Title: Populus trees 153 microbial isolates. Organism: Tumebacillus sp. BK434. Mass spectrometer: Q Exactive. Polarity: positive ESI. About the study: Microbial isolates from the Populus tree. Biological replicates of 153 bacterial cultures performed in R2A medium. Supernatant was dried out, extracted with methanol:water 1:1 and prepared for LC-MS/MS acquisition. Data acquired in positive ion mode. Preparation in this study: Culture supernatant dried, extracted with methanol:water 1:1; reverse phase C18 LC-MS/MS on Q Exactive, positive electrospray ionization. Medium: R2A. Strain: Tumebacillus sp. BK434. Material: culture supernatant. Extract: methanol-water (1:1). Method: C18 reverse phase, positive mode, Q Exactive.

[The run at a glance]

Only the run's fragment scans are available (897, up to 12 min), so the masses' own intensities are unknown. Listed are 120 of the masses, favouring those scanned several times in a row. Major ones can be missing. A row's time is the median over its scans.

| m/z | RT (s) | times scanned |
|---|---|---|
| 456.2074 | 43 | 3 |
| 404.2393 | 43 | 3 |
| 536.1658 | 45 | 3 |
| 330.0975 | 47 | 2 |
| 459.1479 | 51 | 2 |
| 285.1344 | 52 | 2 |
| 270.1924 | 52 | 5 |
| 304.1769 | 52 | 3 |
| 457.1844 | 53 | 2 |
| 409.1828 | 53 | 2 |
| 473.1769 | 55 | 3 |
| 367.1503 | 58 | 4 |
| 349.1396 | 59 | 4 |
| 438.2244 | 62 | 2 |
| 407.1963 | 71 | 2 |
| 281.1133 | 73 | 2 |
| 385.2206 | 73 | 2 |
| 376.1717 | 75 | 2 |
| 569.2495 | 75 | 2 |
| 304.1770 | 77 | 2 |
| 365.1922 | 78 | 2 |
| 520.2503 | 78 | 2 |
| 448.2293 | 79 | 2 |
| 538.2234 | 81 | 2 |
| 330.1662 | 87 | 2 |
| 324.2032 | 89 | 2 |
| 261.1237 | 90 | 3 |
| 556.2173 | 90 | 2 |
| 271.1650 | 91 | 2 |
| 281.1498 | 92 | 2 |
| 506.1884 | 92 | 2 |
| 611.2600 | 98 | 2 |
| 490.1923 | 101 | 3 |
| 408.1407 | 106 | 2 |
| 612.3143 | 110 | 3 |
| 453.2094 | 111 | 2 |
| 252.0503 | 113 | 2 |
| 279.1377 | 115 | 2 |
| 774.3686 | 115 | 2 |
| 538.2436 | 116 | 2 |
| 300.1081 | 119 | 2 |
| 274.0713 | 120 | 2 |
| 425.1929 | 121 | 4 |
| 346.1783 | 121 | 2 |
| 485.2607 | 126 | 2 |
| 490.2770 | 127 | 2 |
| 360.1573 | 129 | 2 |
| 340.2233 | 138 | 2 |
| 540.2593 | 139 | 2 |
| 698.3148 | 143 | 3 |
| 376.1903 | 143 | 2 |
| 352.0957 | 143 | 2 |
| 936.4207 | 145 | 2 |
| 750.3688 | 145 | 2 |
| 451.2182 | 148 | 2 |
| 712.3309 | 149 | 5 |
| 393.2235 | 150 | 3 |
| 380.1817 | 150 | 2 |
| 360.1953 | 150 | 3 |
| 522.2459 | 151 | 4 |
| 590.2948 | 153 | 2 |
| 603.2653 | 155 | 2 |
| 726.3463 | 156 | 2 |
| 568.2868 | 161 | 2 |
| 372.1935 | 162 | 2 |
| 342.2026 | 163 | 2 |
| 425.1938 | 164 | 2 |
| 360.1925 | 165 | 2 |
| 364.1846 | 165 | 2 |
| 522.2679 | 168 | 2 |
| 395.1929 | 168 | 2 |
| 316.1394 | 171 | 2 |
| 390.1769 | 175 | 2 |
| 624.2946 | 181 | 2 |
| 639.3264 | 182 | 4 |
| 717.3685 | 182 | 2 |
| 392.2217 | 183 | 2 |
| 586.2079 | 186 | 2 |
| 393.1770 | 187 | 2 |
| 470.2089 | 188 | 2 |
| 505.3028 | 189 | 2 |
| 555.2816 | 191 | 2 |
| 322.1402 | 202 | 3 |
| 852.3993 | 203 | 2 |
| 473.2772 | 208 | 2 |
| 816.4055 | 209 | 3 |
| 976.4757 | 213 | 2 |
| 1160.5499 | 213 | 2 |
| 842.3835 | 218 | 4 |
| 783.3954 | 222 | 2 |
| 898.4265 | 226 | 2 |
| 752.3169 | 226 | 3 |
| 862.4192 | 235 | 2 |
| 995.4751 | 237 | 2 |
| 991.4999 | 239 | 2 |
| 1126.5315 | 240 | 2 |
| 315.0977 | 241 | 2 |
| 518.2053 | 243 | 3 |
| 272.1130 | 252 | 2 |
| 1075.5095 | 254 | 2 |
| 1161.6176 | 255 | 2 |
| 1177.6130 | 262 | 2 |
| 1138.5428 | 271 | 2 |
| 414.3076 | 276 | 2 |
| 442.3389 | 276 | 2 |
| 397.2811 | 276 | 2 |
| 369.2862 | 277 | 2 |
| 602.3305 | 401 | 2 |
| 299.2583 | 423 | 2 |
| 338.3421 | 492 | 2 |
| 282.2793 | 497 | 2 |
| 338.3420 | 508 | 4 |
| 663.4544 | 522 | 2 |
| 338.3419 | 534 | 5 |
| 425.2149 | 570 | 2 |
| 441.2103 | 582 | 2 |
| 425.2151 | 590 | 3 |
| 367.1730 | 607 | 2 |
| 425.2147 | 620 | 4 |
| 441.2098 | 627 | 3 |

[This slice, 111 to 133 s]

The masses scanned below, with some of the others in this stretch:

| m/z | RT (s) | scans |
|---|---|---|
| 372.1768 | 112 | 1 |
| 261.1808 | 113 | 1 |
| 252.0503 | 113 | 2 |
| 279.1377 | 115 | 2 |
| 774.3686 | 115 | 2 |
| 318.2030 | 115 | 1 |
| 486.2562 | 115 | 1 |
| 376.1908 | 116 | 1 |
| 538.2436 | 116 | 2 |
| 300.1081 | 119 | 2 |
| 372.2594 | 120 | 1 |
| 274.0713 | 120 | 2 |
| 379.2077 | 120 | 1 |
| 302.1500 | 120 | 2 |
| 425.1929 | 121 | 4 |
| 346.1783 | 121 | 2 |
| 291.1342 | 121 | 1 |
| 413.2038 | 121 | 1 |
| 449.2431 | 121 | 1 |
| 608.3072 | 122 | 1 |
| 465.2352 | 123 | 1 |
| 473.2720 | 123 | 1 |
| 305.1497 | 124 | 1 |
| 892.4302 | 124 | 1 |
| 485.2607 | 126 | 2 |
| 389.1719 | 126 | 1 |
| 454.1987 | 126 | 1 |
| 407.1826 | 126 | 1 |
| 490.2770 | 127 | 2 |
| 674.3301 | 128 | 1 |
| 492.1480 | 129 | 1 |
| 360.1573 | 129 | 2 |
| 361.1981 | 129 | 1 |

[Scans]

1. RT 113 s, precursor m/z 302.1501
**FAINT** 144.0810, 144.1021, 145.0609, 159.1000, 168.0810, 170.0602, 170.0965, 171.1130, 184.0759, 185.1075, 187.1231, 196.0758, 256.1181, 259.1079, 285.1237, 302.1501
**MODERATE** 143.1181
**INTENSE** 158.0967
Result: C16H20N3O3+; most likely C16H19N3O3 as [M+H]+. No structure assigned.
Fragment ions:
m/z 143.1181 C7H15N2O+
m/z 144.0810 C10H10N+
m/z 144.1021 C7H14NO2+
m/z 145.0609 C5H9N2O3+
m/z 158.0967 C11H12N+
m/z 168.0810 C12H10N+
m/z 170.0602 C11H8NO+
m/z 170.0965 C12H12N+
m/z 171.1130 C8H15N2O2+
m/z 184.0759 C12H10NO+
m/z 185.1075 C12H13N2+
m/z 187.1231 C12H15N2+
m/z 196.0758 C13H10NO+
m/z 259.1079 C14H15N2O3+ (C2H5N lost)
m/z 285.1237 C16H17N2O3+ (NH3 lost)
m/z 302.1501 C16H20N3O3+ (precursor)
Possible structures for C16H19N3O3 [M+H]+ (probability):
CC(NC(=O)C1Cc2c([nH]c3ccccc23)C(C)N1)C(=O)O (in silico) (0.16)
other (0.84)

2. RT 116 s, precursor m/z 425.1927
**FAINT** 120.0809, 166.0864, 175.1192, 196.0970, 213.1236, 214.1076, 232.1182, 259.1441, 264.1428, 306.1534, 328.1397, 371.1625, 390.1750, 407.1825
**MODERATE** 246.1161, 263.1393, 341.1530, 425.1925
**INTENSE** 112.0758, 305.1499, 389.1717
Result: C20H29N2O8+; most likely C20H28N2O8 as [M+H]+. No structure assigned.
Fragment ions:
m/z 112.0758 C6H10NO+
m/z 120.0809 C8H10N+
m/z 166.0864 C9H12NO2+
m/z 196.0970 C10H14NO3+
m/z 213.1236 C10H17N2O3+
m/z 214.1076 C10H16NO4+
m/z 232.1182 C10H18NO5+
m/z 246.1161 C17H14N2+•
m/z 259.1441 C15H19N2O2+
m/z 263.1393 C14H19N2O3+
m/z 305.1499 C16H21N2O4+
m/z 328.1397 C15H22NO7+ (C5H7NO lost)
m/z 389.1717 C20H25N2O6+ (2 H2O lost)
m/z 407.1825 C20H27N2O7+ (H2O lost)
m/z 425.1925 C20H29N2O8+ (precursor)

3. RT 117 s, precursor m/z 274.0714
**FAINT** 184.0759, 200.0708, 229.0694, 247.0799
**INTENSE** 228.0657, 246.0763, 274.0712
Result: C14H12NO5+; most likely C14H11NO5 as [M+H]+. No structure assigned.
Fragment ions:
m/z 184.0759 C12H10NO+ (C2H2O4 lost)
m/z 200.0708 C12H10NO2+ (C2H2O3 lost)
m/z 228.0657 C13H10NO3+ (CH2O2 lost)
m/z 246.0763 C13H12NO4+ (CO lost)
m/z 274.0712 C14H12NO5+ (precursor)

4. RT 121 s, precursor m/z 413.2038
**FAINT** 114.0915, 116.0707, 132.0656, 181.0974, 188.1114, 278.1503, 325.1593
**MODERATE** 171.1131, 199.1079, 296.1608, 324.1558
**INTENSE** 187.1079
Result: C18H29N4O7+; most likely C18H28N4O7 as [M+H]+. No structure assigned.
Fragment ions:
m/z 114.0915 C6H12NO+
m/z 116.0707 C5H10NO2+
m/z 132.0656 C5H10NO3+
m/z 171.1131 C8H15N2O2+
m/z 181.0974 C9H13N2O2+
m/z 187.1079 C8H15N2O3+
m/z 199.1079 C9H15N2O3+
m/z 278.1503 C14H20N3O3+
m/z 296.1608 C14H22N3O4+
m/z 324.1558 C15H22N3O5+ (C3H7NO2 lost)

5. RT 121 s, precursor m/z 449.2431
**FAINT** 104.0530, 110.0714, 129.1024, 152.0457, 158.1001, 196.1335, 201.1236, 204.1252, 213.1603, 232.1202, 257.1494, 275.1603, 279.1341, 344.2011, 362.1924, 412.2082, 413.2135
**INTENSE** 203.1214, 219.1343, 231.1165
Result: C19H37N4O6S+; most likely C19H36N4O6S as [M+H]+. No structure assigned.
Fragment ions:
m/z 104.0530 C4H10NS+
m/z 110.0714 C5H8N3+
m/z 129.1024 C6H13N2O+
m/z 152.0457 C6H6N3O2+
m/z 158.1001 C8H16NS+
m/z 196.1335 C11H18NO2+
m/z 201.1236 C9H17N2O3+
m/z 203.1214 C9H19N2OS+
m/z 213.1603 C11H21N2O2+
m/z 219.1343 C9H19N2O4+
m/z 257.1494 C12H21N2O4+
m/z 275.1603 C12H23N2O5+
m/z 344.2011 C16H30N3O3S+

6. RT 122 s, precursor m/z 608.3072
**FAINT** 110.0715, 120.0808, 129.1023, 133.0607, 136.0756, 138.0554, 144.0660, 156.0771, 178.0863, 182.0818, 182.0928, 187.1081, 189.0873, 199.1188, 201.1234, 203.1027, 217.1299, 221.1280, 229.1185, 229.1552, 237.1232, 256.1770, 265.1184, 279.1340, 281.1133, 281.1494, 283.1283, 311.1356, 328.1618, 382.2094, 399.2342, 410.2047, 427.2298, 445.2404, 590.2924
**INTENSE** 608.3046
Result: Fragments with one fitting formula: 156.0771 C6H10N3O2+, 144.0660 C6H10NO3+, 138.0554 C7H8NO2+, 136.0756 C8H10NO+, 129.1023 C6H13N2O+, 120.0808 C8H10N+, 110.0715 C5H8N3+.

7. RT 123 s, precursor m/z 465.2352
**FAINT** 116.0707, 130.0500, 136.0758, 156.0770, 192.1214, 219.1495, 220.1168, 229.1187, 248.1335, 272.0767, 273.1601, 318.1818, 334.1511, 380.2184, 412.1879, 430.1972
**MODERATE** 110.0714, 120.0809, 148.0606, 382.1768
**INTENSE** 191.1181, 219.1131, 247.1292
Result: C22H33N4O7+; most likely C22H32N4O7 as [M+H]+. No structure assigned. Class: Polypeptides.
Fragment ions:
m/z 110.0714 C5H8N3+
m/z 116.0707 C5H10NO2+
m/z 120.0809 C8H10N+
m/z 130.0500 C5H8NO3+
m/z 136.0758 C8H10NO+
m/z 148.0606 C5H10NO4+
m/z 156.0770 C6H10N3O2+
m/z 191.1181 C11H15N2O+
m/z 219.1131 C12H15N2O2+
m/z 219.1495 C13H19N2O+
m/z 229.1187 C10H17N2O4+
m/z 247.1292 C10H19N2O5+
m/z 272.0767 C11H14NO7+
m/z 273.1601 C16H21N2O2+
m/z 318.1818 C17H24N3O3+
m/z 380.2184 C19H30N3O5+ (C3H3NO2 lost)
m/z 382.1768 C21H24N3O4+
m/z 412.1879 C22H26N3O5+ (2 H2O + NH3 lost)
m/z 430.1972 C22H28N3O6+ (H2O + NH3 lost)
Possible structures for C22H32N4O7 [M+H]+ (probability):
CC(N)C(=O)NC(Cc1ccccc1)C(=O)NC(C(=O)NC(CCC(=O)O)C(=O)O)C(C)C (in silico) (0.12)
other (0.88)

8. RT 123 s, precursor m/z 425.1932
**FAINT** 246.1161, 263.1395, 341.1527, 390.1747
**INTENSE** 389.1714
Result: C20H29N2O8+; most likely C20H28N2O8 as [M+H]+. No structure assigned. Class: Carboxylic acids and derivatives.
Fragment ions:
m/z 263.1395 C14H19N2O3+
m/z 389.1714 C20H25N2O6+ (2 H2O lost)
Possible structures for C20H28N2O8 [M+H]+ (probability):
O=C(O)C(Cc1ccccc1)NC(=O)C1CCCN1CC(=O)C(O)C(O)C(O)CO (in silico) (0.07)
O=C(O)C(Cc1ccccc1)NC(=O)C1CCCN1CC1(O)OC(CO)C(O)C1O (in silico) (0.06)
other (0.87)

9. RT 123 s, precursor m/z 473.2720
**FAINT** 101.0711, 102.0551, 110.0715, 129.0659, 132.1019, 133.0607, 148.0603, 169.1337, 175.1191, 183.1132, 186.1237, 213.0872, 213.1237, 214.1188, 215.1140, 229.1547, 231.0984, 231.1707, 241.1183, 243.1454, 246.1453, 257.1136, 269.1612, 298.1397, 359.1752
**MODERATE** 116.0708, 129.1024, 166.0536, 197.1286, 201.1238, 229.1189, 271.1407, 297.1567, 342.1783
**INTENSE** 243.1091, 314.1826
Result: Tentative composition C20H37N6O7+.
Fragment ions:
m/z 101.0711 C4H9N2O+
m/z 102.0551 C4H8NO2+
m/z 110.0715 C5H8N3+
m/z 116.0708 C5H10NO2+
m/z 129.0659 C5H9N2O2+
m/z 129.1024 C6H13N2O+
m/z 132.1019 C6H14NO2+
m/z 133.0607 C4H9N2O3+
m/z 148.0603 C5H10NO4+
m/z 166.0536 C11H6N2+•
m/z 169.1337 C9H17N2O+
m/z 175.1191 C6H15N4O2+
m/z 183.1132 C9H15N2O2+
m/z 186.1237 C8H16N3O2+
m/z 197.1286 C10H17N2O2+
m/z 201.1238 C9H17N2O3+
m/z 213.0872 C9H13N2O4+
m/z 213.1237 C10H17N2O3+
m/z 214.1188 C9H16N3O3+
m/z 215.1140 C8H15N4O3+
m/z 229.1547 C11H21N2O3+
m/z 231.1707 C11H23N2O3+
m/z 241.1183 C11H17N2O4+
m/z 243.1091 C9H15N4O4+
m/z 243.1454 C10H19N4O3+
m/z 246.1453 C10H20N3O4+
m/z 257.1136 C11H17N2O5+
m/z 269.1612 C12H21N4O3+
m/z 271.1407 C11H19N4O4+
m/z 297.1567 C13H21N4O4+
m/z 298.1397 C13H20N3O5+
m/z 314.1826 C13H24N5O4+
m/z 342.1783 C14H24N5O5+

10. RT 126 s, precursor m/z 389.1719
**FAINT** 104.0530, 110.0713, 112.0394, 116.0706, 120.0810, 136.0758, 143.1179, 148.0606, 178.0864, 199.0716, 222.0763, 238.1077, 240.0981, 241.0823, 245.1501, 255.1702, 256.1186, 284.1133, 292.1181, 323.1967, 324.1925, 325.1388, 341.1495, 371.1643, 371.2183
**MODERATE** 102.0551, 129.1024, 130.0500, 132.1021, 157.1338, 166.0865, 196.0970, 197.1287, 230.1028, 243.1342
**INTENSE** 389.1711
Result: Composition C20H25N2O6+; not identified further. May be an in-source fragment.
Fragment ions:
m/z 102.0551 C4H8NO2+
m/z 112.0394 C5H6NO2+
m/z 116.0706 C5H10NO2+
m/z 120.0810 C8H10N+
m/z 129.1024 C6H13N2O+
m/z 130.0500 C5H8NO3+
m/z 132.1021 C6H14NO2+
m/z 136.0758 C8H10NO+
m/z 143.1179 C7H15N2O+
m/z 148.0606 C5H10NO4+
m/z 157.1338 C8H17N2O+
m/z 166.0865 C9H12NO2+
m/z 178.0864 C10H12NO2+
m/z 196.0970 C10H14NO3+
m/z 197.1287 C10H17N2O2+
m/z 199.0716 C8H11N2O4+
m/z 222.0763 C11H12NO4+
m/z 230.1028 C10H16NO5+
m/z 238.1077 C12H16NO4+
m/z 241.0823 C10H13N2O5+
m/z 243.1342 C11H19N2O4+
m/z 256.1186 C12H18NO5+
m/z 284.1133 C13H18NO6+
m/z 292.1181 C15H18NO5+ (C5H7NO lost)
m/z 325.1388 C15H21N2O6+ (C5H4 lost)
m/z 341.1495 C19H21N2O4+ (CH4O2 lost)
m/z 389.1711 C20H25N2O6+ (precursor)

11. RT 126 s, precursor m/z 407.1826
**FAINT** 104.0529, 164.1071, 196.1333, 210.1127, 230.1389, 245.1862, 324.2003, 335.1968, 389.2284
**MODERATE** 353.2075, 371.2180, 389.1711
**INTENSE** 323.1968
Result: Tentative composition C20H27N2O7+. A better scan would help confirm this.
Fragment ions:
m/z 164.1071 C10H14NO+
m/z 196.1333 C11H18NO2+
m/z 210.1127 C11H16NO3+
m/z 230.1389 C11H20NO4+
m/z 323.1968 C17H27N2O4+ (C3O3 lost)
m/z 335.1968 C18H27N2O4+ (C2O3 lost)
m/z 389.1711 C20H25N2O6+ (H2O lost)

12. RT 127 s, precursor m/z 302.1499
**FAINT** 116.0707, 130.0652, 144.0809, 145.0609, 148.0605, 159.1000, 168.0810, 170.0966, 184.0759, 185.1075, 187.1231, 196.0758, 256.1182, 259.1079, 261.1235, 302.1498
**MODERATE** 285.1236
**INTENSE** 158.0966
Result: C16H20N3O3+; most likely C16H19N3O3 as [M+H]+. No structure assigned.
Fragment ions:
m/z 116.0707 C5H10NO2+
m/z 130.0652 C9H8N+
m/z 144.0809 C10H10N+
m/z 145.0609 C5H9N2O3+
m/z 158.0966 C11H12N+
m/z 168.0810 C12H10N+
m/z 170.0966 C12H12N+
m/z 184.0759 C12H10NO+
m/z 185.1075 C12H13N2+
m/z 187.1231 C12H15N2+
m/z 196.0758 C13H10NO+
m/z 259.1079 C14H15N2O3+ (C2H5N lost)
m/z 261.1235 C14H17N2O3+ (C2H3N lost)
m/z 285.1236 C16H17N2O3+ (NH3 lost)
m/z 302.1498 C16H20N3O3+ (precursor)
Possible structures for C16H19N3O3 [M+H]+ (probability):
CC(NC(=O)C1Cc2c([nH]c3ccccc23)C(C)N1)C(=O)O (in silico) (0.16)
other (0.84)

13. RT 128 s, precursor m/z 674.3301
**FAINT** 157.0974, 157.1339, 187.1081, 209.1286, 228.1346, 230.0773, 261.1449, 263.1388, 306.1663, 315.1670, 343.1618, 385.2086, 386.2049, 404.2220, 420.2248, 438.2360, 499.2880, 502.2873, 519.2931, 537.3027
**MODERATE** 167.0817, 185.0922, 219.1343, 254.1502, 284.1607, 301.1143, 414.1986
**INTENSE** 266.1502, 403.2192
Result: Fragments with one fitting formula: 167.0817 C8H11N2O2+, 157.1339 C8H17N2O+, 157.0974 C7H13N2O2+.

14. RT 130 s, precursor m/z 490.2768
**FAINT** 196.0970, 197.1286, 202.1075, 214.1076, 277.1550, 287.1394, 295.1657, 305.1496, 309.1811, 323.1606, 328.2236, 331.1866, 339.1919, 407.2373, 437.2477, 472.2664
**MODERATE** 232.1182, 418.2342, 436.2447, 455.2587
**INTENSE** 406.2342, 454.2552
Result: Tentative composition C22H40N3O9+. A better scan would help confirm this.
Fragment ions:
m/z 196.0970 C10H14NO3+
m/z 197.1286 C10H17N2O2+
m/z 202.1075 C9H16NO4+
m/z 214.1076 C10H16NO4+
m/z 232.1182 C10H18NO5+
m/z 295.1657 C15H23N2O4+
m/z 309.1811 C16H25N2O4+
m/z 328.2236 C16H30N3O4+
m/z 331.1866 C15H27N2O6+
m/z 339.1919 C17H27N2O5+
m/z 406.2342 C21H32N3O5+
m/z 418.2342 C22H32N3O5+
m/z 436.2447 C22H34N3O6+ (3 H2O lost)
m/z 454.2552 C22H36N3O7+ (2 H2O lost)
m/z 472.2664 C22H38N3O8+ (H2O lost)

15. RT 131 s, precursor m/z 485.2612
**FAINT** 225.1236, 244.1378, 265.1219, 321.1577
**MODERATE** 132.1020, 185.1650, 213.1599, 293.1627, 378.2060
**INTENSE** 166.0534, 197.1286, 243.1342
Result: Composition C22H37N4O8+; not identified further.
Fragment ions:
m/z 132.1020 C6H14NO2+
m/z 166.0534 C11H6N2+•
m/z 185.1650 C10H21N2O+
m/z 197.1286 C10H17N2O2+
m/z 213.1599 C11H21N2O2+
m/z 225.1236 C11H17N2O3+
m/z 243.1342 C11H19N2O4+
m/z 265.1219 C18H17O2+
m/z 293.1627 C16H23NO4+•

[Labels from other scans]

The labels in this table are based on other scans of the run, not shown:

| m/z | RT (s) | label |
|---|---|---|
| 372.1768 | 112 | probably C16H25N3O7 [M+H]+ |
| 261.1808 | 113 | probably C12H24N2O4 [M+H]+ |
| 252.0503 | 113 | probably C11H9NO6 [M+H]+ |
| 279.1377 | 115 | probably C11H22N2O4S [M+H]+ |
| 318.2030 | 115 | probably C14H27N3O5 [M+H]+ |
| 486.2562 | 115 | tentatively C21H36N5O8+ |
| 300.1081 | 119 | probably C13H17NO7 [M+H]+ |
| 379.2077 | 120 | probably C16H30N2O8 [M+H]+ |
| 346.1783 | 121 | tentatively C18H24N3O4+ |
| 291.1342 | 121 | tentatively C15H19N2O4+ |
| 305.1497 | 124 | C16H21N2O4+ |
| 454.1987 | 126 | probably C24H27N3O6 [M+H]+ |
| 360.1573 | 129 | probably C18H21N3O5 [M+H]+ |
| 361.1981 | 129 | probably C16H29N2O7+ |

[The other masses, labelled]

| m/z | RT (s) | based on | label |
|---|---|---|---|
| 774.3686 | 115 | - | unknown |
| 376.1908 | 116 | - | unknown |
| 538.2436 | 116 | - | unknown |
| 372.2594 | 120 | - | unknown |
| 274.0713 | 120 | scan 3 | probably C14H11NO5 [M+H]+ |
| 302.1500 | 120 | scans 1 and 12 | probably C16H19N3O3 [M+H]+ |
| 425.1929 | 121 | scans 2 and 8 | probably C20H28N2O8 [M+H]+ |
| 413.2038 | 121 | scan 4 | probably C18H28N4O7 [M+H]+ |
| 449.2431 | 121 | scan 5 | probably C19H36N4O6S [M+H]+ |
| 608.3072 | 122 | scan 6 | unknown |
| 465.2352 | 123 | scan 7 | probably C22H32N4O7 [M+H]+ |
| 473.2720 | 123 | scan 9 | tentatively C20H37N6O7+ |
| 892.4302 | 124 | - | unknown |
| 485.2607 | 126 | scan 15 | C22H37N4O8+ |
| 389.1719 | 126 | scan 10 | probably C20H25N2O6+ |
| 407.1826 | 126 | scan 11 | tentatively C20H27N2O7+ |
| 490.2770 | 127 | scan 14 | tentatively C22H40N3O9+ |
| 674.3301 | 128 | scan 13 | unknown |
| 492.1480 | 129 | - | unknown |